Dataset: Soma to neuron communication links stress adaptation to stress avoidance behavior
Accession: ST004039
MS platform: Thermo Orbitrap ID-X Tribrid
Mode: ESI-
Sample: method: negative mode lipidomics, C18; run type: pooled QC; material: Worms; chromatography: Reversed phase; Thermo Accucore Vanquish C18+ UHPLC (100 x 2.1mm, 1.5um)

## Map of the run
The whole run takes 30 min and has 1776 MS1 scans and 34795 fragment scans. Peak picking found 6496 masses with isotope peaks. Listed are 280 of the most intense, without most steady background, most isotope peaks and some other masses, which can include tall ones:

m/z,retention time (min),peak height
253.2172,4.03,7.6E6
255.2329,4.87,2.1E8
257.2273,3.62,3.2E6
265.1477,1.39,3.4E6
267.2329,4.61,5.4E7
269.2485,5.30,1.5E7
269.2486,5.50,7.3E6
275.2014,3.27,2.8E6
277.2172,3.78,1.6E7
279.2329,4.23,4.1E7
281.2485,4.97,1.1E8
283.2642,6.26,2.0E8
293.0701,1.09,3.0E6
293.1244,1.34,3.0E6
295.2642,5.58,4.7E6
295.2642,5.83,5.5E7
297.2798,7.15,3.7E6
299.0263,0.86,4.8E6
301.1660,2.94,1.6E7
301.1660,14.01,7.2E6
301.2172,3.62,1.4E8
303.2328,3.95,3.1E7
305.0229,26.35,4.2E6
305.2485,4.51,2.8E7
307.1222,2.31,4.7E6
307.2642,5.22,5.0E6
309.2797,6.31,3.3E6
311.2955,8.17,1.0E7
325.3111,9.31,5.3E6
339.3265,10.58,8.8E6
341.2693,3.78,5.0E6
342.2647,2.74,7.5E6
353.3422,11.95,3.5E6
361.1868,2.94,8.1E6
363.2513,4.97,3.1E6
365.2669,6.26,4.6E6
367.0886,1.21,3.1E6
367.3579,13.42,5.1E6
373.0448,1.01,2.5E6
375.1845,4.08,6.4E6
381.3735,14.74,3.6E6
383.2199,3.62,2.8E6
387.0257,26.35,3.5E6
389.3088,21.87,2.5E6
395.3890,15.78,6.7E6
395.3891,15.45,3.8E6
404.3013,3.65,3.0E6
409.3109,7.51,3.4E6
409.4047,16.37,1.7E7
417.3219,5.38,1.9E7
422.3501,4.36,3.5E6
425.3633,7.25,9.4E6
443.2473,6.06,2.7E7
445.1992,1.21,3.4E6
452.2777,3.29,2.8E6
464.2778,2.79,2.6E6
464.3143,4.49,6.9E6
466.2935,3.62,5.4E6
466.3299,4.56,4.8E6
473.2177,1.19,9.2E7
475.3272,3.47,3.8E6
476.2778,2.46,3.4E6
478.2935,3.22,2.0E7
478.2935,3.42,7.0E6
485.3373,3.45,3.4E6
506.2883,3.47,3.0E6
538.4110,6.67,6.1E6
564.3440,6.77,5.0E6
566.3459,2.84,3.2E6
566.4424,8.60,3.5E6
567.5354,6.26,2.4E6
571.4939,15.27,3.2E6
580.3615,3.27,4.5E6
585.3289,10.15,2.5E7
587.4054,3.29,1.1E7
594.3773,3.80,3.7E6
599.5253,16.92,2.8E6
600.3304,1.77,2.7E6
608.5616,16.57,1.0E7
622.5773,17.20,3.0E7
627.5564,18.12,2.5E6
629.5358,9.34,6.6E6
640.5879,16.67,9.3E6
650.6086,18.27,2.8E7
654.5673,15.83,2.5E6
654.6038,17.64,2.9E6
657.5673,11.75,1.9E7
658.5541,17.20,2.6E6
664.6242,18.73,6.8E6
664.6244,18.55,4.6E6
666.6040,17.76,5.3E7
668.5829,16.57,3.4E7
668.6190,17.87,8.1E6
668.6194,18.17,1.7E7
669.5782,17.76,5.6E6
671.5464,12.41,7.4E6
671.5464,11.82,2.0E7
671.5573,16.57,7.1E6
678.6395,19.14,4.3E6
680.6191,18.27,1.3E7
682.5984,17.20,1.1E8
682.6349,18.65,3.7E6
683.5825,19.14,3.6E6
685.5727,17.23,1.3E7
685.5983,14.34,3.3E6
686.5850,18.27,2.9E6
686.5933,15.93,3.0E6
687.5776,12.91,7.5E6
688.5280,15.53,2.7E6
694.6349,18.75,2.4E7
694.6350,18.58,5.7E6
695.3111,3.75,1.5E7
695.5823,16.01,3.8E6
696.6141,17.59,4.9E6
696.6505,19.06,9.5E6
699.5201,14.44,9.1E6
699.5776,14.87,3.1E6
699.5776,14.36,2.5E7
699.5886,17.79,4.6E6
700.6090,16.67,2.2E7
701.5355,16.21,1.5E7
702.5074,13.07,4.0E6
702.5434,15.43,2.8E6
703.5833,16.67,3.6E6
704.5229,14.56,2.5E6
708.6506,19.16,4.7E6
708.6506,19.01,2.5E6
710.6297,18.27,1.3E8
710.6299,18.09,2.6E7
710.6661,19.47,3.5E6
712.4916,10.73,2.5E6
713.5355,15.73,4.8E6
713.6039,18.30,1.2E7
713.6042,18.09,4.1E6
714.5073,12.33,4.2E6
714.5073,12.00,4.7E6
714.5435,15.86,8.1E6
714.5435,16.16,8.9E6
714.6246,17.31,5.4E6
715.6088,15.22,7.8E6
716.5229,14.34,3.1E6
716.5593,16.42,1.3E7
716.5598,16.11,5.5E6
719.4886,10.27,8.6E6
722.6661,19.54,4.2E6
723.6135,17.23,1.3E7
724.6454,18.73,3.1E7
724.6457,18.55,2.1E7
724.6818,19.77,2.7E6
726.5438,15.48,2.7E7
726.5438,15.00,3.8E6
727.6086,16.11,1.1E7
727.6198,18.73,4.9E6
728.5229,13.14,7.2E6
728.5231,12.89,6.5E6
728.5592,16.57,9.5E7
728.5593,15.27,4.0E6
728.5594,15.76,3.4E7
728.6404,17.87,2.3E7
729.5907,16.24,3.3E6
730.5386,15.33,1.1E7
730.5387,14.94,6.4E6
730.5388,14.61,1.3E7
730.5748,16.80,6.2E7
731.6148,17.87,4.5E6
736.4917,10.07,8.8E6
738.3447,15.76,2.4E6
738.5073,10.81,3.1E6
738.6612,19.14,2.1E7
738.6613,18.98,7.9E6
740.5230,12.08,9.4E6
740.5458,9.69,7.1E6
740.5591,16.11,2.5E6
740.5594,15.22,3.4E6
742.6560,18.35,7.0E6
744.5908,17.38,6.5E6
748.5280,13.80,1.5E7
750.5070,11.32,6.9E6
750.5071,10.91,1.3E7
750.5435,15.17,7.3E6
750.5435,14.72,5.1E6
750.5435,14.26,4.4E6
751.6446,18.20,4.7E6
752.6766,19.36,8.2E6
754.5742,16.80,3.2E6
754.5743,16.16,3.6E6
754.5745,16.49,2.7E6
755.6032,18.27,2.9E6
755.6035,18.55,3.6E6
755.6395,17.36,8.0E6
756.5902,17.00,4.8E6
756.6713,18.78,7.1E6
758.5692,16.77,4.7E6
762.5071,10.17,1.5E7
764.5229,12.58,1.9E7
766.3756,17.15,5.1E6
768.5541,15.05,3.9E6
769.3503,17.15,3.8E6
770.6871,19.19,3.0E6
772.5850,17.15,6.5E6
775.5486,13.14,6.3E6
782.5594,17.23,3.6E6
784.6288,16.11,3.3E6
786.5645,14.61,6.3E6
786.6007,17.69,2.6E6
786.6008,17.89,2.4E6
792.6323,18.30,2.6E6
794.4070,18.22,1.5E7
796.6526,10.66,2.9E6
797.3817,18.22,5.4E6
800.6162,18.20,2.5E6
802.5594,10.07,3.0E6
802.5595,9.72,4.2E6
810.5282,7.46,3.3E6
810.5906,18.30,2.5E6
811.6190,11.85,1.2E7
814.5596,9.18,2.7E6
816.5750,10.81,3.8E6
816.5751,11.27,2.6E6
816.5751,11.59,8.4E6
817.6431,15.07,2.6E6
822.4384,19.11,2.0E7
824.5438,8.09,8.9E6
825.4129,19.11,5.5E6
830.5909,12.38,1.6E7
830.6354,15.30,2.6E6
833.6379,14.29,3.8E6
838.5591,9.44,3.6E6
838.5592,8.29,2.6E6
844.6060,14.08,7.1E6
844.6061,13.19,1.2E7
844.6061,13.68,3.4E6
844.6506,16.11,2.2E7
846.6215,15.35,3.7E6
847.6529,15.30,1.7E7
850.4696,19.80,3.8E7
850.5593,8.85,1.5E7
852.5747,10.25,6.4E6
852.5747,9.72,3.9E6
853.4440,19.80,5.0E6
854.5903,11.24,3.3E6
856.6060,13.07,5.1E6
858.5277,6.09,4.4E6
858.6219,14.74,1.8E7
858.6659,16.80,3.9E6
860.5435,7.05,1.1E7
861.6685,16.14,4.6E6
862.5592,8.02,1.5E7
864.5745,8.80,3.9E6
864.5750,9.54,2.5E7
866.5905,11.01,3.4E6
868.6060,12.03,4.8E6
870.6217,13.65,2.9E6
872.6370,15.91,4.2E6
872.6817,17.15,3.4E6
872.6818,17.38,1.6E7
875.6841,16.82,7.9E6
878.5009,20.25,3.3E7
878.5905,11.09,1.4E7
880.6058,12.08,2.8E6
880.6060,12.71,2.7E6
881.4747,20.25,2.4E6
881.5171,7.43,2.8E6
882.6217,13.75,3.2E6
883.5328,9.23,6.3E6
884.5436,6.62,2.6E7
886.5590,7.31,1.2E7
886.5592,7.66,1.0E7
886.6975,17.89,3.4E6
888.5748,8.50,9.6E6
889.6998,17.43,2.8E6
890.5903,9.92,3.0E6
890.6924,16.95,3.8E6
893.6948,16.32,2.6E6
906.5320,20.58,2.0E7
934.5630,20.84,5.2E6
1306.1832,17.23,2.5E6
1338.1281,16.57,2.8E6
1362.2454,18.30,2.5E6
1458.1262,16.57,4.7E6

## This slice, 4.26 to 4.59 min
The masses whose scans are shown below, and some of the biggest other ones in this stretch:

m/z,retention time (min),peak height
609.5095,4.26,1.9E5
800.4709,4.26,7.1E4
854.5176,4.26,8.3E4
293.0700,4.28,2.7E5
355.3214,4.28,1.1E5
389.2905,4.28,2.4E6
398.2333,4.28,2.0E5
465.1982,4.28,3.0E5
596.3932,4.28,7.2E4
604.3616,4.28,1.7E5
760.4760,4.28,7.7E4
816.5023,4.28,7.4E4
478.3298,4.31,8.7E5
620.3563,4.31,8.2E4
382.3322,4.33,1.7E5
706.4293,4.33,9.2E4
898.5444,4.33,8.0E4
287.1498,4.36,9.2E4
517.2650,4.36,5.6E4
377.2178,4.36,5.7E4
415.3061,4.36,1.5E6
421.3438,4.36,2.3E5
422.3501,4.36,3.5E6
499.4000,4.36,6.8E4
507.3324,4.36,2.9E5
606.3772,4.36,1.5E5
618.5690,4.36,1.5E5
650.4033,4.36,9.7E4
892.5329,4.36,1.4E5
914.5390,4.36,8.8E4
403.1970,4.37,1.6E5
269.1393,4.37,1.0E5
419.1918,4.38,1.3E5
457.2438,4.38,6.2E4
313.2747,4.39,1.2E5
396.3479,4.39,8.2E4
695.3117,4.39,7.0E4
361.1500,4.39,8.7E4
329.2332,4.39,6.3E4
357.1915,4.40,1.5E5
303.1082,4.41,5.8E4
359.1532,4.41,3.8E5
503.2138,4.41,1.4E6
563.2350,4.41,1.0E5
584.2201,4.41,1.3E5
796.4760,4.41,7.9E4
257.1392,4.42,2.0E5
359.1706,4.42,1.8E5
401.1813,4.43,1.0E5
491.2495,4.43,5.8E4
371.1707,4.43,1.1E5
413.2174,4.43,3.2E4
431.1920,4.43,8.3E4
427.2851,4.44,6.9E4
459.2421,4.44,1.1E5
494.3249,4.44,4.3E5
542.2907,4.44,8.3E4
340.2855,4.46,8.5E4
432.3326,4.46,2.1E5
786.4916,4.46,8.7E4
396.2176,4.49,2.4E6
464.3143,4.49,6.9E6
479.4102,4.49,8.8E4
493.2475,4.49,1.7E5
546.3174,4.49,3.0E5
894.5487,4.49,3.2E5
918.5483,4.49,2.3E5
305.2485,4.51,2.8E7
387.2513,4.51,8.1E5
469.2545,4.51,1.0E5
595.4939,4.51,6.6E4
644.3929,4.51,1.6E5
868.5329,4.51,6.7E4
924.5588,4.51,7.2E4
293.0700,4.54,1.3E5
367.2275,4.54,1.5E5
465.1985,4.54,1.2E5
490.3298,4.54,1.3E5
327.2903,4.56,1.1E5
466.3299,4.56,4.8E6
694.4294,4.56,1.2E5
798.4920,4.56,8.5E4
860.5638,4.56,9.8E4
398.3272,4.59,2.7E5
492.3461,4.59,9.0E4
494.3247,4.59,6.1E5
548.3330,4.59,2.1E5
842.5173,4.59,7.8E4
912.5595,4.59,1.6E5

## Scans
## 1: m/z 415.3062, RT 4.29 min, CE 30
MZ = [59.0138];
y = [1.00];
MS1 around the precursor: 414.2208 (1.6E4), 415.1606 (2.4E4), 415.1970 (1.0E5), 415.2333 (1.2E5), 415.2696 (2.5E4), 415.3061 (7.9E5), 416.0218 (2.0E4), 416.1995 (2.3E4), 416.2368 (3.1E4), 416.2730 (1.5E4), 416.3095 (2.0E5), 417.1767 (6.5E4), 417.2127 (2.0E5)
The ion is C23H43O6-.
Peak formulas, by exact mass: 59.0138 = C2H3O2-

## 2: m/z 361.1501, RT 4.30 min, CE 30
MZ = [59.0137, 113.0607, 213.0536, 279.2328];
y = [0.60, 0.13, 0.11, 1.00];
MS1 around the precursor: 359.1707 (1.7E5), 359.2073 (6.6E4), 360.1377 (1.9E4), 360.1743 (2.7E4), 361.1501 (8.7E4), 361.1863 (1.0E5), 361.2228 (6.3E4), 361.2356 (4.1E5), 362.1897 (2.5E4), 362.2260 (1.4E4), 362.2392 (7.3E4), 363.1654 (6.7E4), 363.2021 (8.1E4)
Ion formula probably C16H25O9-. A better scan would help confirm this. Much of the strong signal is not assigned to this ion. The spectrum may be mixed.

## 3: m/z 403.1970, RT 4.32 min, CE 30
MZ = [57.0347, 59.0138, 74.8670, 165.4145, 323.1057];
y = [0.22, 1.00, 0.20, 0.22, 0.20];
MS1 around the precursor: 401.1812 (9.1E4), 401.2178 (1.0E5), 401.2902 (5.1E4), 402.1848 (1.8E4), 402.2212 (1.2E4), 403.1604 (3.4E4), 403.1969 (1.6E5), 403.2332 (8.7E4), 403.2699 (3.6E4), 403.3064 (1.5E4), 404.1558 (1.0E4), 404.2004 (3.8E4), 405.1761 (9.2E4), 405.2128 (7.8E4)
Ion formula probably C19H31O9-. The spectrum may be mixed.
Peak formulas, by exact mass: 57.0347 = C3H5O- | 59.0138 = C2H3O2-

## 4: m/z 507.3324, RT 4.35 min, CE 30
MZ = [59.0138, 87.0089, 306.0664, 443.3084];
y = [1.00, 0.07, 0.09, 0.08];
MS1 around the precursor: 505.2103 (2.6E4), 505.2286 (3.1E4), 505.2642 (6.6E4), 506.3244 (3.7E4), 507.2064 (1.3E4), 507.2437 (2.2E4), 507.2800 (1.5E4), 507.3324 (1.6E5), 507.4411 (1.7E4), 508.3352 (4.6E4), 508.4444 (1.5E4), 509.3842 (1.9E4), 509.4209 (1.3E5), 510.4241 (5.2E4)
Ion formula probably C29H47O7-. A better scan would help confirm this.
Peak formulas, by exact mass: 59.0138 = C2H3O2- | 87.0089 = C3H3O3-

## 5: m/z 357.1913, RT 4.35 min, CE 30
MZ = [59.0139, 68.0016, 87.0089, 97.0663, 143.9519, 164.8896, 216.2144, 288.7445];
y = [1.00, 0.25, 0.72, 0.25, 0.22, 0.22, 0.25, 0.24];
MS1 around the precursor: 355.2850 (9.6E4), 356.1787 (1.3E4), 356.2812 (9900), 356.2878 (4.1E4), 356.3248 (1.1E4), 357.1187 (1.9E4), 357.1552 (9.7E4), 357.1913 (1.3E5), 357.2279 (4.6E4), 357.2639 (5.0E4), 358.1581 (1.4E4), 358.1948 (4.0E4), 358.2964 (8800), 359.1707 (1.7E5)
The ion is C18H29O7-. A better scan would help confirm this. The spectrum may be mixed.
Peak formulas, by exact mass: 59.0139 = C2H3O2- | 87.0089 = C3H3O3- | 97.0663 = C6H9O-

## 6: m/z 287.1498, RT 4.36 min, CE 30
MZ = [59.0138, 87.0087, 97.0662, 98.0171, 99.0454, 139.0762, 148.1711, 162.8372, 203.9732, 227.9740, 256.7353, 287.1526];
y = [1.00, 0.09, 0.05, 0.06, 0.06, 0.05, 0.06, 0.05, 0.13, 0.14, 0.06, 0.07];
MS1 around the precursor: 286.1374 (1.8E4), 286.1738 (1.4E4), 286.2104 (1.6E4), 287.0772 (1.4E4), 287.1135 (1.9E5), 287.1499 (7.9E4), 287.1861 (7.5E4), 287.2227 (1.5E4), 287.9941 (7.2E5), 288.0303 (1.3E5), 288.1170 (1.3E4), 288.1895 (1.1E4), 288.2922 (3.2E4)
Ion formula probably C14H23O6-. The spectrum may be mixed.
Peak formulas, by exact mass: 59.0138 = C2H3O2- | 87.0087 = C3H3O3- | 97.0662 = C6H9O- loss of C8H14O5 | 99.0454 = C5H7O2- loss of C9H16O4 | 139.0762 = C8H11O2- loss of C6H12O4 | 287.1526 = C14H23O6- (precursor)

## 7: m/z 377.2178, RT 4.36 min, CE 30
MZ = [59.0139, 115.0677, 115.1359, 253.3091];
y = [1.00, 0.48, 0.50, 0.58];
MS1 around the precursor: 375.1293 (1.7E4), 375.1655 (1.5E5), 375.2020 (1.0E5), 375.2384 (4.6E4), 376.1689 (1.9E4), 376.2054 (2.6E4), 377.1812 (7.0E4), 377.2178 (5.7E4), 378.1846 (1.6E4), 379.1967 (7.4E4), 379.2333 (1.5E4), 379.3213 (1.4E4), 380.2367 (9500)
Ion formula probably C18H33O8-. A better scan would help confirm this. Much of the strong signal is not assigned to this ion. The spectrum may be mixed.

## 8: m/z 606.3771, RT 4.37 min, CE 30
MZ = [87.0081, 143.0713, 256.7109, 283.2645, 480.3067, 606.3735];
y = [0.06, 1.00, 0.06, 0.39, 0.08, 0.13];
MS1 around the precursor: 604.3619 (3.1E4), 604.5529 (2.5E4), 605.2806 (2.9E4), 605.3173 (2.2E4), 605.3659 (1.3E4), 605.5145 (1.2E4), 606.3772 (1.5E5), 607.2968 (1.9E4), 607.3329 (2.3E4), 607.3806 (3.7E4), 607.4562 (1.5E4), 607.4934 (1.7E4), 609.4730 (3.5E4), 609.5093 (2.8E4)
Tentatively the lipid PE 25:1;O (C30H58NO9P, [M-H]-).
Peak formulas, by exact mass: 87.0081 = C3H3O3- | 143.0713 = C7H11O3- | 283.2645 = C18H35O2- | 606.3735 = C30H57NO9P- (precursor)

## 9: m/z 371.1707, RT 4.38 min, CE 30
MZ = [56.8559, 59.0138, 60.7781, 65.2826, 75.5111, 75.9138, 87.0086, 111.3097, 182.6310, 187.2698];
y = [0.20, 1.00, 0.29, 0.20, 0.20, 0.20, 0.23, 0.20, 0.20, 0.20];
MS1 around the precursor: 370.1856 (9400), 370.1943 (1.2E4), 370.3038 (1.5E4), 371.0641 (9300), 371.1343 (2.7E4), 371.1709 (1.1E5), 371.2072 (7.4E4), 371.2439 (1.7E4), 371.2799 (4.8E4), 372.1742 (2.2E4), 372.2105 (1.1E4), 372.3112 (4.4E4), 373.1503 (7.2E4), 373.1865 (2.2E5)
The ion is C18H27O8-. Much of the strong signal is not assigned to this ion. The spectrum may be mixed.

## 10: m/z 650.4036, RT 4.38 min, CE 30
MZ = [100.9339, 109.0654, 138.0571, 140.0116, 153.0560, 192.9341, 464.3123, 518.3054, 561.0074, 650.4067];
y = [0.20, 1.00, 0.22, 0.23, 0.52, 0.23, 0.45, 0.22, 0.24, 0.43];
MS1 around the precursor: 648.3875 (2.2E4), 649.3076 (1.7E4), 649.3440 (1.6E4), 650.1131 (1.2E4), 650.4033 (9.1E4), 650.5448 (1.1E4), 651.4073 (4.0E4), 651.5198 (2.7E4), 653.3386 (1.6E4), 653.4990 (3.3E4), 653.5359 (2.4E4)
Unassigned.

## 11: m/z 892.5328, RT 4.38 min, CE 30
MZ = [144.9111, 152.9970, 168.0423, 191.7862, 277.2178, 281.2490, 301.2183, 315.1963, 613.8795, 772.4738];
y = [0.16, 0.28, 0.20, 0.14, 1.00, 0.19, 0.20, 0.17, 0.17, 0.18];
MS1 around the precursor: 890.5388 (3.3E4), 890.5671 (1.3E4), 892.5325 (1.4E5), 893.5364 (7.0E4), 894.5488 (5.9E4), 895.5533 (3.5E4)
Ion formula probably C48H79NO12P-. Likely class: Glycerophospholipids.
Peak formulas, by exact mass: 168.0423 = C4H11NO4P- | 277.2178 = C18H29O2- | 281.2490 = C18H33O2- | 301.2183 = C20H29O2- | 315.1963 = C20H27O3-

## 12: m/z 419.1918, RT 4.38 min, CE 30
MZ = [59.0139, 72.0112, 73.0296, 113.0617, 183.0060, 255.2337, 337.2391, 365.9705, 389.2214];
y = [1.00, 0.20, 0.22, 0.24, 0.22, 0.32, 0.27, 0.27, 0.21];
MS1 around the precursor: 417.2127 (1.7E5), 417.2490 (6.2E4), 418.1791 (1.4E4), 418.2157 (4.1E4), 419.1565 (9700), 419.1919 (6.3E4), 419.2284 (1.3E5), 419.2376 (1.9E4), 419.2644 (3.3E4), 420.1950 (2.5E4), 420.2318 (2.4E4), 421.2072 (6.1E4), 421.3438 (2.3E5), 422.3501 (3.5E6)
The ion is C19H31O10-. A better scan would help confirm this. The spectrum may be mixed.
Peak formulas, by exact mass: 59.0139 = C2H3O2- | 73.0296 = C3H5O2- | 113.0617 = C6H9O2-

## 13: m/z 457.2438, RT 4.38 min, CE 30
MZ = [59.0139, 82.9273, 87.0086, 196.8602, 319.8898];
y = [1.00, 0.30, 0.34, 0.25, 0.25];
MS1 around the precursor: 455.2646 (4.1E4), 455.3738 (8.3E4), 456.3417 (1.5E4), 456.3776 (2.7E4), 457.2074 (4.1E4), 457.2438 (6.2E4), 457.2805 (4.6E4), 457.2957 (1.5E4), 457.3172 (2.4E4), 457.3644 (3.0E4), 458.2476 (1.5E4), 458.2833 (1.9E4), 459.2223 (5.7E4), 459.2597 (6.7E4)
Ion formula probably C23H37O9-. The spectrum may be mixed.
Peak formulas, by exact mass: 59.0139 = C2H3O2- | 87.0086 = C3H3O3-

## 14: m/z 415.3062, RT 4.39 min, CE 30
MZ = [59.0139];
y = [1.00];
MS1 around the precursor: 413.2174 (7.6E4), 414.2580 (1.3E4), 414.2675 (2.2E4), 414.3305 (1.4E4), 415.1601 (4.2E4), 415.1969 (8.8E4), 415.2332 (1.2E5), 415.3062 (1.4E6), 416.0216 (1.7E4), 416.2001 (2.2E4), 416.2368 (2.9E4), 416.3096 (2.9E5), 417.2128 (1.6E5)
The ion is C23H43O6-.
Peak formulas, by exact mass: 59.0139 = C2H3O2-

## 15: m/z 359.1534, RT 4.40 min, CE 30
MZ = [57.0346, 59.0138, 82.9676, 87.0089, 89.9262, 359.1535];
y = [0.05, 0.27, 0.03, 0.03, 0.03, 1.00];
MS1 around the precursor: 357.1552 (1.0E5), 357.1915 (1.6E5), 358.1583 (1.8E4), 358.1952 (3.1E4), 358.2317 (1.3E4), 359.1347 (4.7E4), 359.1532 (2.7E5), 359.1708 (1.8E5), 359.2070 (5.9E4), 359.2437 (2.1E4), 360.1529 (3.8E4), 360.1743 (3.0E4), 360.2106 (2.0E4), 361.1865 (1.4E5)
Tentative formulas, best first: C17H27O6S- 0.46. The spectrum may be mixed.

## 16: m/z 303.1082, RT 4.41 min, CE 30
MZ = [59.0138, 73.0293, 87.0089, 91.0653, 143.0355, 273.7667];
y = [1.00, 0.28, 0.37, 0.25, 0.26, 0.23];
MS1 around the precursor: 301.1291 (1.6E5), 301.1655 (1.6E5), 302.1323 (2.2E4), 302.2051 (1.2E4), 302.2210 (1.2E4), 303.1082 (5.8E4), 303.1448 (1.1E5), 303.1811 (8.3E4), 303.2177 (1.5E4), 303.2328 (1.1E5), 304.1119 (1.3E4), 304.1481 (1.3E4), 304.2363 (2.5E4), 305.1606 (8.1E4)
The ion is C13H19O8-. A better scan would help confirm this. The spectrum may be mixed.
Peak formulas, by exact mass: 59.0138 = C2H3O2- | 73.0293 = C3H5O2- | 87.0089 = C3H3O3- | 143.0355 = C6H7O4- loss of C7H12O4

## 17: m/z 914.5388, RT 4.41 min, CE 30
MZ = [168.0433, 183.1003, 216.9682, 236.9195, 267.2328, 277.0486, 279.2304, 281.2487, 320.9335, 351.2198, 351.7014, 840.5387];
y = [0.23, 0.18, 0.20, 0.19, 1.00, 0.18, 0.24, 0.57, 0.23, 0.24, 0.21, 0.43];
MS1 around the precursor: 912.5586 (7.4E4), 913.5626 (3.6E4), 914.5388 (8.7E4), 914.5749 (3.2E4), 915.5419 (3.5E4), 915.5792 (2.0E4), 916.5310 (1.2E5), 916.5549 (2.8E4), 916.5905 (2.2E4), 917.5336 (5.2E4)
Ion formula probably C47H81NO14P-. This ion alone may not settle the call.
Peak formulas, by exact mass: 168.0433 = C4H11NO4P- | 267.2328 = C17H31O2- | 277.0486 = C10H14O7P- | 281.2487 = C18H33O2- | 351.2198 = C23H29NO2-• | 840.5387 = C45H79NO11P- loss of C2H2O3

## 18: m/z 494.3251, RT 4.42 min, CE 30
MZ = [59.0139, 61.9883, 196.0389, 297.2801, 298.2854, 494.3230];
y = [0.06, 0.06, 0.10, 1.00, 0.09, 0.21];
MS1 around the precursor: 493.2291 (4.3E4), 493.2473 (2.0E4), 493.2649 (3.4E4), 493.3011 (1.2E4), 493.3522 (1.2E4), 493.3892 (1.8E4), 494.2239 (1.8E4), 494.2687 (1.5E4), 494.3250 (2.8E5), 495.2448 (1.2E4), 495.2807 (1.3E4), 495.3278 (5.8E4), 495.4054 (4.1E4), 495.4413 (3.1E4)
Fragments are those of a lysophosphatidylethanolamine. Mass fits LPE 19:0, C24H50NO7P, as [M-H]-. The spectrum gives chain length, not branching or attachment site.
Peak formulas, by exact mass: 59.0139 = C2H3O2- | 196.0389 = C5H11NO5P- | 297.2801 = C19H37O2- loss of C5H12NO5P | 494.3230 = C24H49NO7P- (precursor)

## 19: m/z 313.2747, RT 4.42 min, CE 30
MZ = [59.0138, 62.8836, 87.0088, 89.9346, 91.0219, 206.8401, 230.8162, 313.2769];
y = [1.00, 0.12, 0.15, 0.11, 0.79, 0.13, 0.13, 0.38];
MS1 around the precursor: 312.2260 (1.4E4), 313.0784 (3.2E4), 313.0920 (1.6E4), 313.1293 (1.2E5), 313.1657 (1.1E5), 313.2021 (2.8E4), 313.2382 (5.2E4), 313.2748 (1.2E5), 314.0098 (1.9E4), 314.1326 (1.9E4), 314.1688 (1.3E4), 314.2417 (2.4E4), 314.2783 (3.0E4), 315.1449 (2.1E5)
Ion formula probably C19H37O3-. A better scan would help confirm this. The spectrum may be mixed.

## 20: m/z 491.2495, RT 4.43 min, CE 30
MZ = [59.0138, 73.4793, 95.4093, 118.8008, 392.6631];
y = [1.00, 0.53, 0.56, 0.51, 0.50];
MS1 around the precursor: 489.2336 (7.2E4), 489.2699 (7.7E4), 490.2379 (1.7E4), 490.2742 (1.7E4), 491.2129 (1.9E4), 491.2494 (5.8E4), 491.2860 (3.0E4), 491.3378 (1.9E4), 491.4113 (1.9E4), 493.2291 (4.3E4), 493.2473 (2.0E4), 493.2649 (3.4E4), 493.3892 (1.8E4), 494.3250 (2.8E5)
Ion formula probably C23H39O11-. A better scan would help confirm this. Much of the strong signal is not assigned to this ion. The spectrum may be mixed.

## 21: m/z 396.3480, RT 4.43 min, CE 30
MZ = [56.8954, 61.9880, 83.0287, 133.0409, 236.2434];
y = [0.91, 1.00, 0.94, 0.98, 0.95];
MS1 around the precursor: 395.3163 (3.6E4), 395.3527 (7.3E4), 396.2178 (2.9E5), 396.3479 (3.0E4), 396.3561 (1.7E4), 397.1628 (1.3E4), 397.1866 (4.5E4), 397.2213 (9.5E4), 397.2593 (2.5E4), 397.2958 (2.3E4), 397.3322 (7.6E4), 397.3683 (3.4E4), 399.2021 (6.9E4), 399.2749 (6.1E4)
Ion formula probably C24H46NO3-. The spectrum may be mixed.

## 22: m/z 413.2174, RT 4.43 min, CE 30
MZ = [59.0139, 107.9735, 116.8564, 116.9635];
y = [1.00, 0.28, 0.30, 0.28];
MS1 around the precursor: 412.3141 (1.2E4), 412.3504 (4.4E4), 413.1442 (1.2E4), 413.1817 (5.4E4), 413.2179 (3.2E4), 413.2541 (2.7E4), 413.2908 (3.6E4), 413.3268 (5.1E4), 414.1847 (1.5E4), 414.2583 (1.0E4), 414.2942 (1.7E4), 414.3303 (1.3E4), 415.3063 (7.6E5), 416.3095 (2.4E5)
Ion formula probably C21H33O8-. The spectrum may be mixed.
Chance of each structure for C20H32O6 [M+HCOO]-: Platenolide A, CCC1CC(C)C(=O)C=CC=CCC(C)OC(=O)CC(O)C(OC)C1O (0.11) | something else (0.89)
Peak formulas, by exact mass: 59.0139 = C2H3O2-

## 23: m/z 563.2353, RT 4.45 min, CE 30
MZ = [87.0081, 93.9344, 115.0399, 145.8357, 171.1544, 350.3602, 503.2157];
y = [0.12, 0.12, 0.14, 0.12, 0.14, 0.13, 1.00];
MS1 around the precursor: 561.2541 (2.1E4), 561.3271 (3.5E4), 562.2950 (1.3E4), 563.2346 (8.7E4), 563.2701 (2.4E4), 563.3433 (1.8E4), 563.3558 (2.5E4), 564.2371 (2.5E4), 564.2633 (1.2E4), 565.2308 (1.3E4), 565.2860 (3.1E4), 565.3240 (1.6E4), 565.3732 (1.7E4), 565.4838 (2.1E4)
Tentative formulas, best first: C32H33F2N2O5- 0.88. Under C32H33F2N2O5-: assigned product ions: 503.2157 C30H29F2N2O3-, 115.0399 C5H7O3-, 87.0081 C3H3O3-. Neutral losses: C2H4O2 to 503.2157.

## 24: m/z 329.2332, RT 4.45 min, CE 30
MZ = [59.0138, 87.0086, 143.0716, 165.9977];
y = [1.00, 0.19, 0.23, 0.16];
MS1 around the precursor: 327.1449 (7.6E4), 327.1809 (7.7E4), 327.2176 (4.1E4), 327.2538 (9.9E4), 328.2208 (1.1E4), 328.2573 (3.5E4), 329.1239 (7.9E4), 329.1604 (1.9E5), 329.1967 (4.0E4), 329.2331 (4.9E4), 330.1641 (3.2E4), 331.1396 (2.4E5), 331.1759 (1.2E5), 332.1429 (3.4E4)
Ion formula probably C18H33O5-. The spectrum may be mixed.
Peak formulas, by exact mass: 59.0138 = C2H3O2- | 87.0086 = C3H3O3- | 143.0716 = C7H11O3- loss of C11H22O2

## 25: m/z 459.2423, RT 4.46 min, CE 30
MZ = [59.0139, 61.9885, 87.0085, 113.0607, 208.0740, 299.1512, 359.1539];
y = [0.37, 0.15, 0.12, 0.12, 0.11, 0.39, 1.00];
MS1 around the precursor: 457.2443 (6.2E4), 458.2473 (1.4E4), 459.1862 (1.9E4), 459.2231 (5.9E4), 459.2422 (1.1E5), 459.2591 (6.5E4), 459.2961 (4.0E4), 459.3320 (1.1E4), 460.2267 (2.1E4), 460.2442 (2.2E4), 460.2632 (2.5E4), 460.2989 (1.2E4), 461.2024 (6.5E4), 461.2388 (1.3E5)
Unassigned. The spectrum may be mixed.

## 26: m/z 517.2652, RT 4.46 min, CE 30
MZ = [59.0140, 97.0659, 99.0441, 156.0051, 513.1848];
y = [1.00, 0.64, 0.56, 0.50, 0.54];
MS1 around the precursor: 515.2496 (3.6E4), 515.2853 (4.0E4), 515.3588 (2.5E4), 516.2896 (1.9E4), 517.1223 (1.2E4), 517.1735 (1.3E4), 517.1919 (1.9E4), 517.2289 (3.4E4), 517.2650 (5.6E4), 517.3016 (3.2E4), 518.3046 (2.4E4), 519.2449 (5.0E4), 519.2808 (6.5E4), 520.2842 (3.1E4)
Ion formula probably C25H41O11-. This ion alone may not settle the call. The spectrum may be mixed.
Peak formulas, by exact mass: 59.0140 = C2H3O2- | 97.0659 = C6H9O-

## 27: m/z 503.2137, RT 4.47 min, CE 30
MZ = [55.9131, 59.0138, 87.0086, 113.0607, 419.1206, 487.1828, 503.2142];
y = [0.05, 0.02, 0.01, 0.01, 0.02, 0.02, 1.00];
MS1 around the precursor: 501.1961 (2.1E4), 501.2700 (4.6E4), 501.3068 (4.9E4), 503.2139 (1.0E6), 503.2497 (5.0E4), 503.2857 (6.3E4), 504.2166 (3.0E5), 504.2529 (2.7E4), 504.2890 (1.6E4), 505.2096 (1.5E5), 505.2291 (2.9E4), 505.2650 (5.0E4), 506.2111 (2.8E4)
Unknown.

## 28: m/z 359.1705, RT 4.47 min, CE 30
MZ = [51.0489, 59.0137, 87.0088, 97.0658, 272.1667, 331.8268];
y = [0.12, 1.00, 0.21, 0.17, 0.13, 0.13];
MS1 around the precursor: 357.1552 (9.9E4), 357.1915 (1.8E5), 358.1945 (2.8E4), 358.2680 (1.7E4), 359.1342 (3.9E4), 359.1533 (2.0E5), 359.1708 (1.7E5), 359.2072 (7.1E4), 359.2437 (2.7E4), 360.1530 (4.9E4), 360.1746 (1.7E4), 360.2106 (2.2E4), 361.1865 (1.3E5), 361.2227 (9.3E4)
The ion is C17H27O8-.
Peak formulas, by exact mass: 59.0137 = C2H3O2- | 87.0088 = C3H3O3- | 97.0658 = C6H9O-

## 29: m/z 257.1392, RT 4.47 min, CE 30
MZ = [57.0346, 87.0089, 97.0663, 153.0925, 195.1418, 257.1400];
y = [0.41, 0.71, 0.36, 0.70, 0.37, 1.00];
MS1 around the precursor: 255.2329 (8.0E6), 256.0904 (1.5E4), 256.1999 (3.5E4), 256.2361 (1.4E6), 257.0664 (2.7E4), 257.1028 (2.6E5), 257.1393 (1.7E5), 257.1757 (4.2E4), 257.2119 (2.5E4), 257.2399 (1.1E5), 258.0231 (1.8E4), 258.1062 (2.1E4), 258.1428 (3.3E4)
The ion is C13H21O5-.
Peak formulas, by exact mass: 57.0346 = C3H5O- | 87.0089 = C3H3O3- loss of C10H18O2 | 97.0663 = C6H9O- loss of C7H12O4 | 153.0925 = C9H13O2- loss of C4H8O3 | 257.1400 = C13H21O5- (precursor)

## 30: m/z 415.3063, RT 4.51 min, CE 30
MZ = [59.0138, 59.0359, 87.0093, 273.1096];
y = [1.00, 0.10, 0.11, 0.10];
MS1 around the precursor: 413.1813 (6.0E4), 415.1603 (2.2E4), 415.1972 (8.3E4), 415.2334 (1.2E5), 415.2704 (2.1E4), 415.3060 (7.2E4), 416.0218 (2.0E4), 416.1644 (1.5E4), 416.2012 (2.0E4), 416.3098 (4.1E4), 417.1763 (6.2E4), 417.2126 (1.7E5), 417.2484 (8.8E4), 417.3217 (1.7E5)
Ion formula probably C23H43O6-. The spectrum may be mixed.
Peak formulas, by exact mass: 59.0138 = C2H3O2- | 87.0093 = C3H3O3-

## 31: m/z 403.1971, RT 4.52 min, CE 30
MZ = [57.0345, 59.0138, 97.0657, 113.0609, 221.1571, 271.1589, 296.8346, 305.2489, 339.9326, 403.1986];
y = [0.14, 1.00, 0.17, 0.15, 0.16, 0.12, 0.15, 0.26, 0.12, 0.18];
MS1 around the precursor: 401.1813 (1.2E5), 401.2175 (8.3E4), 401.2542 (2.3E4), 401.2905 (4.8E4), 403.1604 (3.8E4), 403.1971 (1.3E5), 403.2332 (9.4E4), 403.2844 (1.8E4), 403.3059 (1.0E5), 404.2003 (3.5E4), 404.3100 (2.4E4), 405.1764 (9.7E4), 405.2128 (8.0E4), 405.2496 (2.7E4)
The ion is C19H31O9-.
Peak formulas, by exact mass: 57.0345 = C3H5O- | 59.0138 = C2H3O2- | 97.0657 = C6H9O- | 113.0609 = C6H9O2- | 403.1986 = C19H31O9- (precursor)

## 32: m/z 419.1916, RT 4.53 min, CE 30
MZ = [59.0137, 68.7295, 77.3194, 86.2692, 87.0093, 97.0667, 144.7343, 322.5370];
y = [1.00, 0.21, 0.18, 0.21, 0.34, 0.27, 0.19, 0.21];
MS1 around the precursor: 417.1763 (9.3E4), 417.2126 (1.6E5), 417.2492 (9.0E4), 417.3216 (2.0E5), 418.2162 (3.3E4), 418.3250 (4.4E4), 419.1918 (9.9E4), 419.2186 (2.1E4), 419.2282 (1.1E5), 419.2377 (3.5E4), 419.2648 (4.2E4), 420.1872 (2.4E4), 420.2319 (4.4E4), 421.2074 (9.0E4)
The ion is C19H31O10-. A better scan would help confirm this. The spectrum may be mixed.
Peak formulas, by exact mass: 59.0137 = C2H3O2- | 87.0093 = C3H3O3- | 97.0667 = C6H9O-

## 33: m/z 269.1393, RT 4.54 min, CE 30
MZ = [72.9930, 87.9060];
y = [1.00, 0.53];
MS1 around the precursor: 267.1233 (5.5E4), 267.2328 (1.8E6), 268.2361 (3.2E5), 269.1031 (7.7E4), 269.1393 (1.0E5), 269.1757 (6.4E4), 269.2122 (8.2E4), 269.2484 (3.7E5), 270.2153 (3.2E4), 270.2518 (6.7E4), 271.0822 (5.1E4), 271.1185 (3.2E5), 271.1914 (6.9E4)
Ion formula probably C14H21O5-. A better scan would help confirm this. The spectrum may be mixed.
Peak formulas, by exact mass: 72.9930 = C2HO3- loss of C12H20O2

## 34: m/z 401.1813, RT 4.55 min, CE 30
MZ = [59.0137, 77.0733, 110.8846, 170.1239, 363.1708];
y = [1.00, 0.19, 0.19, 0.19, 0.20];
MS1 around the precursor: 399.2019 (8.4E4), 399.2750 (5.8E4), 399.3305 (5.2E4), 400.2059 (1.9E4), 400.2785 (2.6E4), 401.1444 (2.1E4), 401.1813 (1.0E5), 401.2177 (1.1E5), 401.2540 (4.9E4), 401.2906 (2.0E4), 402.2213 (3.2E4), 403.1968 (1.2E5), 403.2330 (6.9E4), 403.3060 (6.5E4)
Ion formula probably C19H29O9-. The spectrum may be mixed.
Peak formulas, by exact mass: 59.0137 = C2H3O2-

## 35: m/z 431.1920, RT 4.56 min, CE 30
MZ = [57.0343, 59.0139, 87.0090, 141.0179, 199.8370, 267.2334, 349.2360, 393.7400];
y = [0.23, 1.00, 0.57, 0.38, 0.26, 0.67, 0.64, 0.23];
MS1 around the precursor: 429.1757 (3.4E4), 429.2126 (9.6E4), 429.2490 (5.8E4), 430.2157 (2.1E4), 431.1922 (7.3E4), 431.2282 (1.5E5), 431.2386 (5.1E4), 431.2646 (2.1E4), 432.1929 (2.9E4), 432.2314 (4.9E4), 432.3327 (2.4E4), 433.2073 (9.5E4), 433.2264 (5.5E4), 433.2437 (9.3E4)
The ion is C20H31O10-. A better scan would help confirm this. The spectrum may be mixed.
Peak formulas, by exact mass: 57.0343 = C3H5O- | 59.0139 = C2H3O2- | 87.0090 = C3H3O3-

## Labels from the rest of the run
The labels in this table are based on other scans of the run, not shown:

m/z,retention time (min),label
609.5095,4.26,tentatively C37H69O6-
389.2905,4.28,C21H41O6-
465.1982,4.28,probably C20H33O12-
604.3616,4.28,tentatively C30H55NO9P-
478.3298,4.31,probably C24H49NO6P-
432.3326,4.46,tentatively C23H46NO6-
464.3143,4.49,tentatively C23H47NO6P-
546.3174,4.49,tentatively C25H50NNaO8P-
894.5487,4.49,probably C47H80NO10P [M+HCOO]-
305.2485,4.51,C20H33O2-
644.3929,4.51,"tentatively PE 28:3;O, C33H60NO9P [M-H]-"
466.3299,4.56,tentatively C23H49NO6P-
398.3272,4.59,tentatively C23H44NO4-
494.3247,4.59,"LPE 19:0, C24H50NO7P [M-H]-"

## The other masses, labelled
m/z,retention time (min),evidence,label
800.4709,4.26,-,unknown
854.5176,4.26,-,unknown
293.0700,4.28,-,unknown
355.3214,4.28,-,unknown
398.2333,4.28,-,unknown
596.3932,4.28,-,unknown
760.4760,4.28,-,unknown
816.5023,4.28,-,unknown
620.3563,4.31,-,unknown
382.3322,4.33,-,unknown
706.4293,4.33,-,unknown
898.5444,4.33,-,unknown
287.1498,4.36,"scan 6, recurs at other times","tentatively C14H23O6- (the spectrum may be mixed) (perhaps background, or a peak's tail)"
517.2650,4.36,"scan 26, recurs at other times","tentatively C25H41O11- (the spectrum may be mixed) (perhaps background, or a peak's tail)"
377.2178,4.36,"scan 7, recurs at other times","tentatively C18H33O8- (the spectrum may be mixed) (perhaps background, or a peak's tail)"
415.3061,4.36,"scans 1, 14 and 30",C23H43O6-
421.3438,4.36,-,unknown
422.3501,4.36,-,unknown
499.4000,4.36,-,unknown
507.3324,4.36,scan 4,tentatively C29H47O7-
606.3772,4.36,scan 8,"tentatively PE 25:1;O, C30H58NO9P [M-H]-"
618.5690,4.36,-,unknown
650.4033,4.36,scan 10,unknown
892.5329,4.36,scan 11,tentatively C48H79NO12P-
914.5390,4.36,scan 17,tentatively C47H81NO14P-
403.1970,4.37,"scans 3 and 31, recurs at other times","tentatively C19H31O9- (the spectrum may be mixed) (perhaps background, or a peak's tail)"
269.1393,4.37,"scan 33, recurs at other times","tentatively C14H21O5- (the spectrum may be mixed) (perhaps background, or a peak's tail)"
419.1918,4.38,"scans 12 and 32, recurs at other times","probably C19H31O10- (the spectrum may be mixed) (perhaps background, or a peak's tail)"
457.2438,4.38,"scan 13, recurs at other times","tentatively C23H37O9- (the spectrum may be mixed) (perhaps background, or a peak's tail)"
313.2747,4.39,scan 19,tentatively C19H37O3- (the spectrum may be mixed)
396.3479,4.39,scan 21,tentatively C24H46NO3- (the spectrum may be mixed)
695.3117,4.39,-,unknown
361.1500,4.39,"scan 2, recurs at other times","tentatively C16H25O9- (the spectrum may be mixed) (perhaps background, or a peak's tail)"
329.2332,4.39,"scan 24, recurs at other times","tentatively C18H33O5- (the spectrum may be mixed) (perhaps background, or a peak's tail)"
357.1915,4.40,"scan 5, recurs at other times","probably C18H29O7- (the spectrum may be mixed) (perhaps background, or a peak's tail)"
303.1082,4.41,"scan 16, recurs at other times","probably C13H19O8- (the spectrum may be mixed) (perhaps background, or a peak's tail)"
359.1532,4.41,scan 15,unknown
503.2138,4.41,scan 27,unknown
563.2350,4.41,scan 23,unknown
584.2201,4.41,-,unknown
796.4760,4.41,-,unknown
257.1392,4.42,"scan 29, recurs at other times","C13H21O5- (perhaps background, or a peak's tail)"
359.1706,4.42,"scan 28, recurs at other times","C17H27O8- (perhaps background, or a peak's tail)"
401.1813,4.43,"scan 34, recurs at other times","tentatively C19H29O9- (the spectrum may be mixed) (perhaps background, or a peak's tail)"
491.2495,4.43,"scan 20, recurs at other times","tentatively C23H39O11- (the spectrum may be mixed) (perhaps background, or a peak's tail)"
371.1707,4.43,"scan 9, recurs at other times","probably C18H27O8- (the spectrum may be mixed) (perhaps background, or a peak's tail)"
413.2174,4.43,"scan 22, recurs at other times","tentatively C21H33O8- (the spectrum may be mixed) (perhaps background, or a peak's tail)"
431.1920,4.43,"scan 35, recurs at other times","probably C20H31O10- (the spectrum may be mixed) (perhaps background, or a peak's tail)"
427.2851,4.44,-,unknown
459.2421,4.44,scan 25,unknown
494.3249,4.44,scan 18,"LPE 19:0, C24H50NO7P [M-H]-"
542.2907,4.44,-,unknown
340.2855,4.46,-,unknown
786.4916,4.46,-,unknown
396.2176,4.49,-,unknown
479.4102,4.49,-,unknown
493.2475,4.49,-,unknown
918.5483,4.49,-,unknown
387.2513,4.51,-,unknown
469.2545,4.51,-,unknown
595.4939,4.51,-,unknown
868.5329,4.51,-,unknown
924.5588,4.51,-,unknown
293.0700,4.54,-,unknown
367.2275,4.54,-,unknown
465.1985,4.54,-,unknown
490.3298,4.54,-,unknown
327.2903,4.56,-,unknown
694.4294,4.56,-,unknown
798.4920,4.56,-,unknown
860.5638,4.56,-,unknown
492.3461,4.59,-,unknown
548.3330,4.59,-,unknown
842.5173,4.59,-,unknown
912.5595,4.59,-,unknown